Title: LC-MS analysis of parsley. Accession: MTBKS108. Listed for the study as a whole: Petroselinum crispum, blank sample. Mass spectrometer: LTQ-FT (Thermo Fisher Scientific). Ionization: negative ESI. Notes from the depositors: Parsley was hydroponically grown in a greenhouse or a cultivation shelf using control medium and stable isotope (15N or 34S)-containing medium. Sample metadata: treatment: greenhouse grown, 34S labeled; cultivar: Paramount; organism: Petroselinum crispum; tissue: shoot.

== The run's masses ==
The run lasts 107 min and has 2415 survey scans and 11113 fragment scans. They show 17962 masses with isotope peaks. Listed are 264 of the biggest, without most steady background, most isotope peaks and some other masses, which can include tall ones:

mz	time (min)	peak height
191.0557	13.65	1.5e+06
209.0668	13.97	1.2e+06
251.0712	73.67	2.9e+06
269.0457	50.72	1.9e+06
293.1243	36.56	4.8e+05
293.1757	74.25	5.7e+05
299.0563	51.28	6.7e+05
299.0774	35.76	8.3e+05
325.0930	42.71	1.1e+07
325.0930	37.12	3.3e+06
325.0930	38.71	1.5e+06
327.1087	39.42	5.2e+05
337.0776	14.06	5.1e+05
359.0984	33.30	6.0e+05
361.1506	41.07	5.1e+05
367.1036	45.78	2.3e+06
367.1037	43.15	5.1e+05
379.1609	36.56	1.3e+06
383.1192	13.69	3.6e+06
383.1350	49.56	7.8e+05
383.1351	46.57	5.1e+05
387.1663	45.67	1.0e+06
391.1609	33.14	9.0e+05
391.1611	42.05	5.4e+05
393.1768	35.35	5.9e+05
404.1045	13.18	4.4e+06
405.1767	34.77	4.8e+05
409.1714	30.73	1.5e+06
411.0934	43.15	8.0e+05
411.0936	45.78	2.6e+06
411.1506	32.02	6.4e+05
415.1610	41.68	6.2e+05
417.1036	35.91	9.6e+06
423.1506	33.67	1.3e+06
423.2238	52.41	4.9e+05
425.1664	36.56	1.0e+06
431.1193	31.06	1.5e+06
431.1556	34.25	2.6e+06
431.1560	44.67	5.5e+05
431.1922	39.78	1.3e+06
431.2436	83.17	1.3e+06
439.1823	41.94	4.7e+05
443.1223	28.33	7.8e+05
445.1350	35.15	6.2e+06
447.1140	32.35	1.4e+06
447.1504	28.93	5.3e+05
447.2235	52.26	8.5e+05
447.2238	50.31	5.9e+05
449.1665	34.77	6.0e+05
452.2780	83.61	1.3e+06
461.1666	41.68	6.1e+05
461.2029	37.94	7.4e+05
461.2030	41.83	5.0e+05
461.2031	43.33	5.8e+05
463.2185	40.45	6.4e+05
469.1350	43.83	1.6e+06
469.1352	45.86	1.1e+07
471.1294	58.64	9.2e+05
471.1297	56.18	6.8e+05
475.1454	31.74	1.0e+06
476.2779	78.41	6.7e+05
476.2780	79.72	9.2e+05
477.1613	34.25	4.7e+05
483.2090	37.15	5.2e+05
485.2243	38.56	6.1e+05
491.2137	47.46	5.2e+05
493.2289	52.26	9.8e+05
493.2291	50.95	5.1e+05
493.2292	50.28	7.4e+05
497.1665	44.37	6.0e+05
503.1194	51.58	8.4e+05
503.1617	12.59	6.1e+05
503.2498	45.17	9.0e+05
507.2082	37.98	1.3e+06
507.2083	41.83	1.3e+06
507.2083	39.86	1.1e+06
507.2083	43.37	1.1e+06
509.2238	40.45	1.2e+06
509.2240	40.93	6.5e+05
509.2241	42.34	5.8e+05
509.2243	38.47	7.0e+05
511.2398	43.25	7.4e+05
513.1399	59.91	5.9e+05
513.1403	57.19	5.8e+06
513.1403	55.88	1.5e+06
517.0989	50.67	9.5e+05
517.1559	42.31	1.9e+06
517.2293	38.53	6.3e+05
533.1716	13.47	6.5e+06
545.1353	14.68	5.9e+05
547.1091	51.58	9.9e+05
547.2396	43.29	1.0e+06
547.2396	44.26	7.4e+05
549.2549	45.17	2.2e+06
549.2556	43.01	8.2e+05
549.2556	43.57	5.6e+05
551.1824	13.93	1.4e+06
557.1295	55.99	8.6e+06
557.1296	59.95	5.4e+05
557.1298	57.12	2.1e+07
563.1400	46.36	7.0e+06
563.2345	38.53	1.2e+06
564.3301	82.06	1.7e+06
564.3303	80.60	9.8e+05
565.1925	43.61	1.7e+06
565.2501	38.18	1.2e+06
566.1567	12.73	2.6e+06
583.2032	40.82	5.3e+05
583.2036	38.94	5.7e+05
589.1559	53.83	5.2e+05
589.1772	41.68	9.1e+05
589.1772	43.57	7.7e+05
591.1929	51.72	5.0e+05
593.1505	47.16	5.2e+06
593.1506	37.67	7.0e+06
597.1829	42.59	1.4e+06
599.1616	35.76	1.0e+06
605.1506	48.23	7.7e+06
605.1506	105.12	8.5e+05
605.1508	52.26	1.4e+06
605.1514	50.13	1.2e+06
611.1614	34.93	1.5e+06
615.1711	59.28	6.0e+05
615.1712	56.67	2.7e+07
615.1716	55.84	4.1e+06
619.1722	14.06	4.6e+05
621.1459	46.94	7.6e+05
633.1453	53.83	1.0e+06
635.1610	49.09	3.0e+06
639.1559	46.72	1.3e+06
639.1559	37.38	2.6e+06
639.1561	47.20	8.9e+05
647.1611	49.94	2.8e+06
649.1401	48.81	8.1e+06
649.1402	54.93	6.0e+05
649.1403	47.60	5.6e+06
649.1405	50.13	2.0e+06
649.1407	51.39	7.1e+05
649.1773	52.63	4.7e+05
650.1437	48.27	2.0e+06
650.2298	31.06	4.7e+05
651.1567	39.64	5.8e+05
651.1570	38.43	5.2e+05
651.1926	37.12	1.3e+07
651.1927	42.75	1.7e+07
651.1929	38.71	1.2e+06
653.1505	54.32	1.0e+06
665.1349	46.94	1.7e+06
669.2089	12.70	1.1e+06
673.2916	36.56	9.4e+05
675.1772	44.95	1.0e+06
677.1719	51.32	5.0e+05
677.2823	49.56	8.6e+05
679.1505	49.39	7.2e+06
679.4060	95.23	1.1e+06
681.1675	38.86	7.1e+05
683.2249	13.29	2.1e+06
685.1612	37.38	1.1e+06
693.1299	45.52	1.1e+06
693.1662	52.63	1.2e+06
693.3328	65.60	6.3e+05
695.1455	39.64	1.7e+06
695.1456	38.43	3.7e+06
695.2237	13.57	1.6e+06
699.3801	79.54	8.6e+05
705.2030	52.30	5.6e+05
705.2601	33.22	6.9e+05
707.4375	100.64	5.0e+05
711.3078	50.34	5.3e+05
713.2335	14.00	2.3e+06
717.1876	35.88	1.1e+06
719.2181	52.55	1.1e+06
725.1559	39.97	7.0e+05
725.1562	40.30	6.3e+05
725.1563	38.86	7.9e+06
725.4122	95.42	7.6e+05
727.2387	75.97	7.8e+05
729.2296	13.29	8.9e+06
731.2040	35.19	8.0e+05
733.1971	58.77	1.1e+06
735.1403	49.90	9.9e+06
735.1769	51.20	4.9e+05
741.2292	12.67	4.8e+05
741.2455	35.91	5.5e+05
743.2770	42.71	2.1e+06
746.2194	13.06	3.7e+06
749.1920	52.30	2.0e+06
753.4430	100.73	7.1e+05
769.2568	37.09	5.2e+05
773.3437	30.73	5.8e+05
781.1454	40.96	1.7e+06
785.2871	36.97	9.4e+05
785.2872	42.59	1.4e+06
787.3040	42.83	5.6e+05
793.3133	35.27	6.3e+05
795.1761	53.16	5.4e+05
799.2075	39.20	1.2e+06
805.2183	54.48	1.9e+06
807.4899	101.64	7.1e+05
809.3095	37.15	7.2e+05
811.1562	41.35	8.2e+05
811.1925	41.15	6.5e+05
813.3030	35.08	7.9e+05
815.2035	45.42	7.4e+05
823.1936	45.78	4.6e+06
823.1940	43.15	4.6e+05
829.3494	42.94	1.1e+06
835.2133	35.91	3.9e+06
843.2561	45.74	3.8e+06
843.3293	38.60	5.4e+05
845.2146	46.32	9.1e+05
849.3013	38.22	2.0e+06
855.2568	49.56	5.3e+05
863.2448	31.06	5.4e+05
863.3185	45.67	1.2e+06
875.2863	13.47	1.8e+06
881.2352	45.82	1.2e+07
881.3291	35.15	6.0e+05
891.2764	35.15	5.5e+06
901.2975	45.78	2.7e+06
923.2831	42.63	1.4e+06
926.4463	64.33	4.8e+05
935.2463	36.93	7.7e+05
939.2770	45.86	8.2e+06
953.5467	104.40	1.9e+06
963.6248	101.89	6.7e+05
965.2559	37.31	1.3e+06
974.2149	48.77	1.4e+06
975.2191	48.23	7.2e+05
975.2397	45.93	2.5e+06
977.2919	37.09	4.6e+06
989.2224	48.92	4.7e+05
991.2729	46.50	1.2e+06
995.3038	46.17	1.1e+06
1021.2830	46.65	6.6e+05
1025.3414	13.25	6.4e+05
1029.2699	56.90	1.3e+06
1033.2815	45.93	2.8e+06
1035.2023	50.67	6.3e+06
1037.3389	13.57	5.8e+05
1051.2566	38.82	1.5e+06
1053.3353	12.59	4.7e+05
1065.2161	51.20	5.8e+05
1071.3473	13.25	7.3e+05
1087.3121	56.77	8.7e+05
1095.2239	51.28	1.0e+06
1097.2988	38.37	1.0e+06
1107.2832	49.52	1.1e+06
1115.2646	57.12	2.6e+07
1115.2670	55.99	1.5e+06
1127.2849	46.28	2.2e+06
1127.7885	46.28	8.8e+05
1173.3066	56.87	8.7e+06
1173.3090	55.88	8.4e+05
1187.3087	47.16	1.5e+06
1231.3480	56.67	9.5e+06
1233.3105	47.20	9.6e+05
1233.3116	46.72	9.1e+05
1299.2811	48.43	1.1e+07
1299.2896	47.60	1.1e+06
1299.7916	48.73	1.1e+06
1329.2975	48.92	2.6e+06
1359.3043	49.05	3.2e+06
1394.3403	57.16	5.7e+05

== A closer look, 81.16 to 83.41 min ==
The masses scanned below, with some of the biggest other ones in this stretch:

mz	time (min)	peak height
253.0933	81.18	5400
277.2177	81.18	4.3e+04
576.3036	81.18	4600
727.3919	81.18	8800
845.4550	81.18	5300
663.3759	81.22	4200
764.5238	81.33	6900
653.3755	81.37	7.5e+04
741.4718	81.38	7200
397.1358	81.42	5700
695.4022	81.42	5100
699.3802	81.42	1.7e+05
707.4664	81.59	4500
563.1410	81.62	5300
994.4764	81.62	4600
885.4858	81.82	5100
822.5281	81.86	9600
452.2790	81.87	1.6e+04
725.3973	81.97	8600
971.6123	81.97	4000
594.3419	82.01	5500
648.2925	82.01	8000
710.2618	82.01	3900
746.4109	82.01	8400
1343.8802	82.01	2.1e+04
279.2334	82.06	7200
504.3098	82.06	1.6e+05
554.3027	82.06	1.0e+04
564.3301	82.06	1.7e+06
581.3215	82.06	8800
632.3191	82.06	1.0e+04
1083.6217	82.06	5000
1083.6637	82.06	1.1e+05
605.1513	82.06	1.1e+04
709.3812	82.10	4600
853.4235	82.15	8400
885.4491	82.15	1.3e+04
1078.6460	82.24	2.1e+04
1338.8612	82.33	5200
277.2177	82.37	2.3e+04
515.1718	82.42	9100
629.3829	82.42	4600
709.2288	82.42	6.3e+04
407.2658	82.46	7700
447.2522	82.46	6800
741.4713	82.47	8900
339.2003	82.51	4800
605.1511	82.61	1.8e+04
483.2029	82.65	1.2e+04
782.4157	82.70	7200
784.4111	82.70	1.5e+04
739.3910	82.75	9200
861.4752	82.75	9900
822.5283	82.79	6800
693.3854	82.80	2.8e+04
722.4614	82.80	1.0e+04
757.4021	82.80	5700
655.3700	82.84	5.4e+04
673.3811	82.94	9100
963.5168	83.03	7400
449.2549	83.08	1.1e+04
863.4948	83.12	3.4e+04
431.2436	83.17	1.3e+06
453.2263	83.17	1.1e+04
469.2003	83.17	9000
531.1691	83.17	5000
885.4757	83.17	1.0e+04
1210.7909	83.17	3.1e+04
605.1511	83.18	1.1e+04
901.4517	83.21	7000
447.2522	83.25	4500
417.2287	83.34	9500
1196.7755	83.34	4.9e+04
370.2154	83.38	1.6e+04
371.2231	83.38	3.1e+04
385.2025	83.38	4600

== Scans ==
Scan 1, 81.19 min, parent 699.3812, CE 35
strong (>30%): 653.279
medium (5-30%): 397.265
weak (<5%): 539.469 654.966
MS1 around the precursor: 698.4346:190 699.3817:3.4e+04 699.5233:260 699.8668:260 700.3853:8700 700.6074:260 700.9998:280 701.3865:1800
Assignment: Ion formula probably C32H59O16-. This ion alone may not settle the call. Much of the strong signal is not assigned to this ion.

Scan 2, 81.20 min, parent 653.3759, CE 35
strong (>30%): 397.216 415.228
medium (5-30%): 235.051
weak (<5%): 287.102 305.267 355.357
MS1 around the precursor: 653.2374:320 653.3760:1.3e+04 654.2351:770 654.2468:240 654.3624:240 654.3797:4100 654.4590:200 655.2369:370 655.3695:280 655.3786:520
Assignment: Ion formula probably C31H57O14-. A better scan would help confirm this. Much of the strong signal is not assigned to this ion.

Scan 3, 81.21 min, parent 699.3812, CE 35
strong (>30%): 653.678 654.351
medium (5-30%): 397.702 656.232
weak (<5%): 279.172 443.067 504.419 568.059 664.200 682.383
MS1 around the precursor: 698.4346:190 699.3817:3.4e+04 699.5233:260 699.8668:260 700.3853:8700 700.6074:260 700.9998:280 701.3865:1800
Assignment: Ion formula probably C32H59O16-. This ion alone may not settle the call.

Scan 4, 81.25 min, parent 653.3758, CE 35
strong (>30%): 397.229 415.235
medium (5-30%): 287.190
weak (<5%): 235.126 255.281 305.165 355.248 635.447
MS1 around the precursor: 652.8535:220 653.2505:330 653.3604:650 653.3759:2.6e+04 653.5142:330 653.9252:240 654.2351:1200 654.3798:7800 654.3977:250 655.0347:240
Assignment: Ion formula probably C31H57O14-. A better scan would help confirm this.

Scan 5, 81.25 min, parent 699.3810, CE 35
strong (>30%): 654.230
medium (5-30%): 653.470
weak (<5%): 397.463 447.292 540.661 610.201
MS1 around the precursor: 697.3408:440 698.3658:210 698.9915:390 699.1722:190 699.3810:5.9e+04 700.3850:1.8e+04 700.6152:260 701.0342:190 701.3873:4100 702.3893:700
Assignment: Ion formula probably C32H59O16-. This ion alone may not settle the call. Much of the strong signal is not assigned to this ion.

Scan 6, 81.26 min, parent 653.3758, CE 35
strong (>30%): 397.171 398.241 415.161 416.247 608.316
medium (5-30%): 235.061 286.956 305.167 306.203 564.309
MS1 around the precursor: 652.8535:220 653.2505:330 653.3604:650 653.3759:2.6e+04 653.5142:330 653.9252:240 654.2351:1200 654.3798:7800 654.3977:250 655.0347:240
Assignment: Ion formula probably C31H57O14-. A better scan would help confirm this. Much of the strong signal is not assigned to this ion.

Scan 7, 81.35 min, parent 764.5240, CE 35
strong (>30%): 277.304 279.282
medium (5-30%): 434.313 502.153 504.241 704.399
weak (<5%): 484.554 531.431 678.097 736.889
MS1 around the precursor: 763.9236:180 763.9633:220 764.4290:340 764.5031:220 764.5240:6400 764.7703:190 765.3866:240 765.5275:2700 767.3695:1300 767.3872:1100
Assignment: Ion formula probably C43H75NO8P-. This ion alone may not settle the call. Much of the strong signal is not assigned to this ion.

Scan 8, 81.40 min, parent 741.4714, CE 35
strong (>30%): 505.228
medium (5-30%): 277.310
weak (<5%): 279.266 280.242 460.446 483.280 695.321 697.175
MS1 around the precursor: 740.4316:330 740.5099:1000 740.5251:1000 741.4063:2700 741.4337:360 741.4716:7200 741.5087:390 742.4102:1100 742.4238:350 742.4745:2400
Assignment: Ion formula probably C40H70O10P-. Much of the strong signal is not assigned to this ion.

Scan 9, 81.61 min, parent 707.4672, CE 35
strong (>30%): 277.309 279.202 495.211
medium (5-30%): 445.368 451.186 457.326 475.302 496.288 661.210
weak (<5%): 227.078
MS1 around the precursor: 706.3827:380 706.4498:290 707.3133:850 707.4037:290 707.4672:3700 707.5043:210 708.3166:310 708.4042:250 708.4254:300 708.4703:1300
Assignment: Ion formula probably C40H68O8P-. A better scan would help confirm this. Much of the strong signal is not assigned to this ion.

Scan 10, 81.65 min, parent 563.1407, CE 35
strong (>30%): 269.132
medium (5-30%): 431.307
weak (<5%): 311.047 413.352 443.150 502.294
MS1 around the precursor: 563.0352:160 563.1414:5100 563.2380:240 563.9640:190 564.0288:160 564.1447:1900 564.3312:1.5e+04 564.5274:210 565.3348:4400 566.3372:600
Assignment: Ion formula probably C26H27O14-. A better scan would help confirm this.

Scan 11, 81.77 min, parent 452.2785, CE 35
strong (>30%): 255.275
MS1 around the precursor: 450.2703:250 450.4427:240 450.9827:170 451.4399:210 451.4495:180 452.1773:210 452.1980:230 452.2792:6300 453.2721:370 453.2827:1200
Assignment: Ion formula probably C21H43NO7P-. A better scan would help confirm this.

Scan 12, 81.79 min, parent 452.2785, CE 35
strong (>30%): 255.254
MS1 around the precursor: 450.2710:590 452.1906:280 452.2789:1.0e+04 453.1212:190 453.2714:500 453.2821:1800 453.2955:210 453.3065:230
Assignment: The ion is C21H43NO7P-. A better scan would help confirm this.

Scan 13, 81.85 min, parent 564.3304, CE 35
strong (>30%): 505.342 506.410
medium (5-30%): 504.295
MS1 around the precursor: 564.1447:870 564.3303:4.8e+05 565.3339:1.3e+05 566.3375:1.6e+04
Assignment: Ion formula probably C27H51NO9P-. A better scan would help confirm this. Much of the strong signal is not assigned to this ion.

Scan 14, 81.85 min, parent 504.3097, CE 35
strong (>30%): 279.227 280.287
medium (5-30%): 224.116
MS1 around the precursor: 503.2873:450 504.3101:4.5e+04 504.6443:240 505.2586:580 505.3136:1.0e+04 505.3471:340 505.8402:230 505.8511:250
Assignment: Ion formula probably C25H47NO7P-. This ion alone may not settle the call.

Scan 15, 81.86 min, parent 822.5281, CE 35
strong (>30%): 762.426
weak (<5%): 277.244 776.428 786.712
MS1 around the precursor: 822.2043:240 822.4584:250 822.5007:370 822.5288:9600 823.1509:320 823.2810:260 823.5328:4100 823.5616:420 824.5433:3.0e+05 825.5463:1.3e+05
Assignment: Ion formula probably C45H77NO10P-. Much of the strong signal is not assigned to this ion.

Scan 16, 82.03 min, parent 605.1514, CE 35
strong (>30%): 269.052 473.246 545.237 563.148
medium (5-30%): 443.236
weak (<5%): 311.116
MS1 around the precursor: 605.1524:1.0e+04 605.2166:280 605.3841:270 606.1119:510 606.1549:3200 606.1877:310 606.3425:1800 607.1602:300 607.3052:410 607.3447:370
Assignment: Ion formula probably C28H29O15-. Much of the strong signal is not assigned to this ion.

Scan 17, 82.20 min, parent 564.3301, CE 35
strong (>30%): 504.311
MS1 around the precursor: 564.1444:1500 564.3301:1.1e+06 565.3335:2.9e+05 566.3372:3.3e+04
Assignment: The ion is C27H51NO9P-. Estimated probability 0.92. Likely class: Glycerophospholipids. A better scan would help confirm this.
Peak assignments:
- 504.311 C25H47NO7P- (C2H4O2 lost)

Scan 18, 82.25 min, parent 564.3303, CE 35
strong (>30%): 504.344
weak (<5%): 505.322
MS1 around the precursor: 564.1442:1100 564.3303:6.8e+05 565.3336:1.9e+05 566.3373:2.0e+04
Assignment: Ion formula probably C27H51NO9P-. A better scan would help confirm this. Estimated probability 0.73.

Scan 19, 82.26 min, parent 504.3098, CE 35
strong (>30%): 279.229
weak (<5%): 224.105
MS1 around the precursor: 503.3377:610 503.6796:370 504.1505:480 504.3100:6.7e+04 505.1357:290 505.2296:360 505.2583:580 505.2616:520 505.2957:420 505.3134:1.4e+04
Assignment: Elutes with scan 17, whose fragments include this mass, so it may be a piece broken off in the ion source. From this scan alone: Ion formula probably C25H47NO7P-. This ion alone may not settle the call.

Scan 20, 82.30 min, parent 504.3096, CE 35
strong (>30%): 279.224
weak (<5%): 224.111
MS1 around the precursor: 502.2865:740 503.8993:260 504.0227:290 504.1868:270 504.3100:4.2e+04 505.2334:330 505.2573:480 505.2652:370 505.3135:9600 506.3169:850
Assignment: Comes out with scan 17, which has this ion among its fragments, so it may be a piece formed before the scan. Without that clue: Ion formula probably C25H47NO7P-. This ion alone may not settle the call. Estimated probability 0.66.

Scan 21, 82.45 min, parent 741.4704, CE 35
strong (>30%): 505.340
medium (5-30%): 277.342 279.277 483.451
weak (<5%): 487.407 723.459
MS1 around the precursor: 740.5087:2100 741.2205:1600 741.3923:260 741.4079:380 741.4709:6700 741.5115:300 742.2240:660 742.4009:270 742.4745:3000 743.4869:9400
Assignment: Unknown.

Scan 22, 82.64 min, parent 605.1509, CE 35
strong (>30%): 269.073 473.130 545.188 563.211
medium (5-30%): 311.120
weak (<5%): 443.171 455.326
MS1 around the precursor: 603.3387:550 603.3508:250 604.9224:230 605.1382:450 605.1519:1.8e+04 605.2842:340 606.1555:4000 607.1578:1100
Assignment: Ion formula probably C28H29O15-. A better scan would help confirm this. Much of the strong signal is not assigned to this ion.

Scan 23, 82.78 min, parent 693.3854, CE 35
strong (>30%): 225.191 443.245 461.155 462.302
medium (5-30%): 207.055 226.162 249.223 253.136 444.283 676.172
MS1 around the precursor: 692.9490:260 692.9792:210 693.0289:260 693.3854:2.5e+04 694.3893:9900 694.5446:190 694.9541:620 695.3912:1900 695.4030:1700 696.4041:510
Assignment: Ion formula probably C37H57O12-. A better scan would help confirm this. Much of the strong signal is not assigned to this ion.

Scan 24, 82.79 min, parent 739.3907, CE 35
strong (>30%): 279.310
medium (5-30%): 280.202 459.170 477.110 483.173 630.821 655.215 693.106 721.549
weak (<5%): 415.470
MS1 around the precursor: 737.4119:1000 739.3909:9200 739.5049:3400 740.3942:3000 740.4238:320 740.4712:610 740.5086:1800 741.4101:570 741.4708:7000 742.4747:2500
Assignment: Ion formula probably C38H59O14-. This ion alone may not settle the call. Much of the strong signal is not assigned to this ion.

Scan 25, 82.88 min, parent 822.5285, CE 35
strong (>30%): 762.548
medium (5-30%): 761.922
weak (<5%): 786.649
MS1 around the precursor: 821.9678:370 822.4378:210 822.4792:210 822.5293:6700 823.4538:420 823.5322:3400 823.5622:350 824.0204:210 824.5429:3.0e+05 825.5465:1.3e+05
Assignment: A weak lead: PC 36:6, C44H76NO8P, [M+HCOO]-. Estimated probability 0.69.

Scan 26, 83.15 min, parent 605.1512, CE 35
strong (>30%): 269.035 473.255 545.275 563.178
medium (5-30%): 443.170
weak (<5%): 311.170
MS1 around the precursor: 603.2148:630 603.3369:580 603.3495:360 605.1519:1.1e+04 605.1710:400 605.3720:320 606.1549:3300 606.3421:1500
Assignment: Ion formula probably C28H29O15-. A better scan would help confirm this. Much of the strong signal is not assigned to this ion.

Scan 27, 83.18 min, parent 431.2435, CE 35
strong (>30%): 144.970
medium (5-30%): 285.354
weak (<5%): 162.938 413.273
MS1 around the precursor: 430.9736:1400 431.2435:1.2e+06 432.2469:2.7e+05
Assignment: Ion formula probably C25H35O6-. A better scan would help confirm this. Much of the strong signal is not assigned to this ion.

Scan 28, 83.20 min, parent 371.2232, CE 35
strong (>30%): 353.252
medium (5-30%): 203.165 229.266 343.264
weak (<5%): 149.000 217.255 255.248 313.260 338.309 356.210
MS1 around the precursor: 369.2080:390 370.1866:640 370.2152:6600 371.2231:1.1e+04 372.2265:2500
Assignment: Ion formula probably C23H31O4-. A better scan would help confirm this. Much of the strong signal is not assigned to this ion.

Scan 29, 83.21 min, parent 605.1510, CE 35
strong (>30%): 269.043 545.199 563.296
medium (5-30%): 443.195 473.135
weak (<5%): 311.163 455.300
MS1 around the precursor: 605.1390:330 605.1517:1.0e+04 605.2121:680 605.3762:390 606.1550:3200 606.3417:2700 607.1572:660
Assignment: Ion formula probably C28H29O15-. A better scan would help confirm this. Much of the strong signal is not assigned to this ion.

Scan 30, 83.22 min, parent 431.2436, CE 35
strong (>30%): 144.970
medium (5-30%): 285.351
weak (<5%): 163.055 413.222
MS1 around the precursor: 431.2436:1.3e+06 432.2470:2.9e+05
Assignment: Ion formula probably C25H35O6-. A better scan would help confirm this. Much of the strong signal is not assigned to this ion.

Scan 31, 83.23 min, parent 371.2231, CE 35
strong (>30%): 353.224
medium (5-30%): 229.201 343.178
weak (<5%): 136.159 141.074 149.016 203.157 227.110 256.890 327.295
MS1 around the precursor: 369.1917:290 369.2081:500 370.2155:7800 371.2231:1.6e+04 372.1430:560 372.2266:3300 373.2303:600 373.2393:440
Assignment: Ion formula probably C23H31O4-. A better scan would help confirm this. Much of the strong signal is not assigned to this ion.

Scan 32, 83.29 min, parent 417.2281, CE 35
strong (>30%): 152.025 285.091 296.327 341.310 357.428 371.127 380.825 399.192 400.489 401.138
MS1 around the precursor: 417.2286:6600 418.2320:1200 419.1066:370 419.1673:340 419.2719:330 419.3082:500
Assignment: Ion formula probably C24H33O6-. This ion alone may not settle the call. Much of the strong signal is not assigned to this ion.

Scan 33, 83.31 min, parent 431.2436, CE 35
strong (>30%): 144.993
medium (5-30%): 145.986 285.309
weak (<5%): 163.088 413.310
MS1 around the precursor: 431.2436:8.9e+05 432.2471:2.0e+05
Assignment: Ion formula probably C25H35O6-. A better scan would help confirm this. Much of the strong signal is not assigned to this ion.

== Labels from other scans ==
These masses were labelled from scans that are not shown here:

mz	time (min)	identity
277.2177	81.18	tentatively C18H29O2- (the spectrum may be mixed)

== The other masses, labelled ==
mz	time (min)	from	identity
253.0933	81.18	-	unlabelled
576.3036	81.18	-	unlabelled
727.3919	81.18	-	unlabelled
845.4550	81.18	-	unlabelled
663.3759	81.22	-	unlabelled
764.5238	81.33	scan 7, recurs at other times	tentatively C43H75NO8P- (the spectrum may be mixed) (perhaps background, or a peak's tail)
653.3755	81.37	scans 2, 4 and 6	tentatively C31H57O14- (the spectrum may be mixed)
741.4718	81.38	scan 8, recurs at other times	tentatively C40H70O10P- (the spectrum may be mixed) (perhaps background, or a peak's tail)
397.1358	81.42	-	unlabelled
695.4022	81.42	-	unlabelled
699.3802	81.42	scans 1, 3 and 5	tentatively C32H59O16- (the spectrum may be mixed)
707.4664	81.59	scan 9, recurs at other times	tentatively C40H68O8P- (the spectrum may be mixed) (perhaps background, or a peak's tail)
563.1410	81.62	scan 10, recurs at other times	tentatively C26H27O14- (perhaps background, or a peak's tail)
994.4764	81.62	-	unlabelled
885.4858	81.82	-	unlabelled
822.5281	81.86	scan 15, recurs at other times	tentatively C45H77NO10P- (the spectrum may be mixed) (perhaps background, or a peak's tail)
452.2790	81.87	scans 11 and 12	tentatively C21H43NO7P-
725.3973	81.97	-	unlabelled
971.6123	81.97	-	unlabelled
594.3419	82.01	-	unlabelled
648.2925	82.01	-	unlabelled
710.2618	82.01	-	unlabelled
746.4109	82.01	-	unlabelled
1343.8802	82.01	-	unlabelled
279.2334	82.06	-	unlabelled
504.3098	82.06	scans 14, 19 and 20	tentatively C25H47NO7P-
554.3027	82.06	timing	probably [M+Cl]- of the molecule that gives 564.3301 (tentatively C26H50NO7P)
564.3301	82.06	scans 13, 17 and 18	tentatively C27H51NO9P- (the spectrum may be mixed), which with 554.3027, 581.3215 and 632.3191 fits [M+HCOO]- of C26H50NO7P
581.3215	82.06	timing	probably [M+NO3]- of the molecule that gives 564.3301 (tentatively C26H50NO7P)
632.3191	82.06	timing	probably [M+HCOO+HCOONa]- of the molecule that gives 564.3301 (tentatively C26H50NO7P)
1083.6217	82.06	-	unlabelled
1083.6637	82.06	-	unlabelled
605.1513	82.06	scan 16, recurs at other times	tentatively C28H29O15- (the spectrum may be mixed) (perhaps background, or a peak's tail)
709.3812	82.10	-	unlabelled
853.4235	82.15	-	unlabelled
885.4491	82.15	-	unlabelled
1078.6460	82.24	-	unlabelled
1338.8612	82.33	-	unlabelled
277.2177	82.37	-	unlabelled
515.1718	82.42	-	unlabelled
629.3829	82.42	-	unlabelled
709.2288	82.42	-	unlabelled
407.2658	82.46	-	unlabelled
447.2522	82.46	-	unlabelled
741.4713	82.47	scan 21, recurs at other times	unlabelled (perhaps background, or a peak's tail)
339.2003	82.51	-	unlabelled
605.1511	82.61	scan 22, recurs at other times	tentatively C28H29O15- (the spectrum may be mixed) (perhaps background, or a peak's tail)
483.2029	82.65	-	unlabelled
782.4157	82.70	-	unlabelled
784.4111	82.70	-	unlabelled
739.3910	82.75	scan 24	tentatively C38H59O14- (the spectrum may be mixed)
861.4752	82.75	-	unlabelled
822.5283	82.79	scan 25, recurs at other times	tentatively PC 36:6, C44H76NO8P [M+HCOO]- (perhaps background, or a peak's tail)
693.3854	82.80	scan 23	tentatively C37H57O12- (the spectrum may be mixed)
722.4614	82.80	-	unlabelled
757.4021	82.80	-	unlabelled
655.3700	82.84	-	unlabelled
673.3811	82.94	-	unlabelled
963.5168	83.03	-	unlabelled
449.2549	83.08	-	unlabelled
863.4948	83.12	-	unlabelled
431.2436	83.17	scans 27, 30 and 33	tentatively C25H35O6- (the spectrum may be mixed)
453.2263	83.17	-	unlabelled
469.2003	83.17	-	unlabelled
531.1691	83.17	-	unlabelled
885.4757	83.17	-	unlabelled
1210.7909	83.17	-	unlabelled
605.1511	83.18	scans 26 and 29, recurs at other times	tentatively C28H29O15- (the spectrum may be mixed) (perhaps background, or a peak's tail)
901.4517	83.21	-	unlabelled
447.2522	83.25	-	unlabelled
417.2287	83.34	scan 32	tentatively C24H33O6- (the spectrum may be mixed)
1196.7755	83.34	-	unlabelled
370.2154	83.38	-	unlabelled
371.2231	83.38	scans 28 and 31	tentatively C23H31O4- (the spectrum may be mixed)
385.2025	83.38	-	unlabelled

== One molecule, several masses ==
- At 82.06 min, 4 masses probably come from one molecule, C26H50NO7P: 564.3301 [M+HCOO]-, 554.3027 [M+Cl]-, 581.3215 [M+NO3]- and 632.3191 [M+HCOO+HCOONa]-.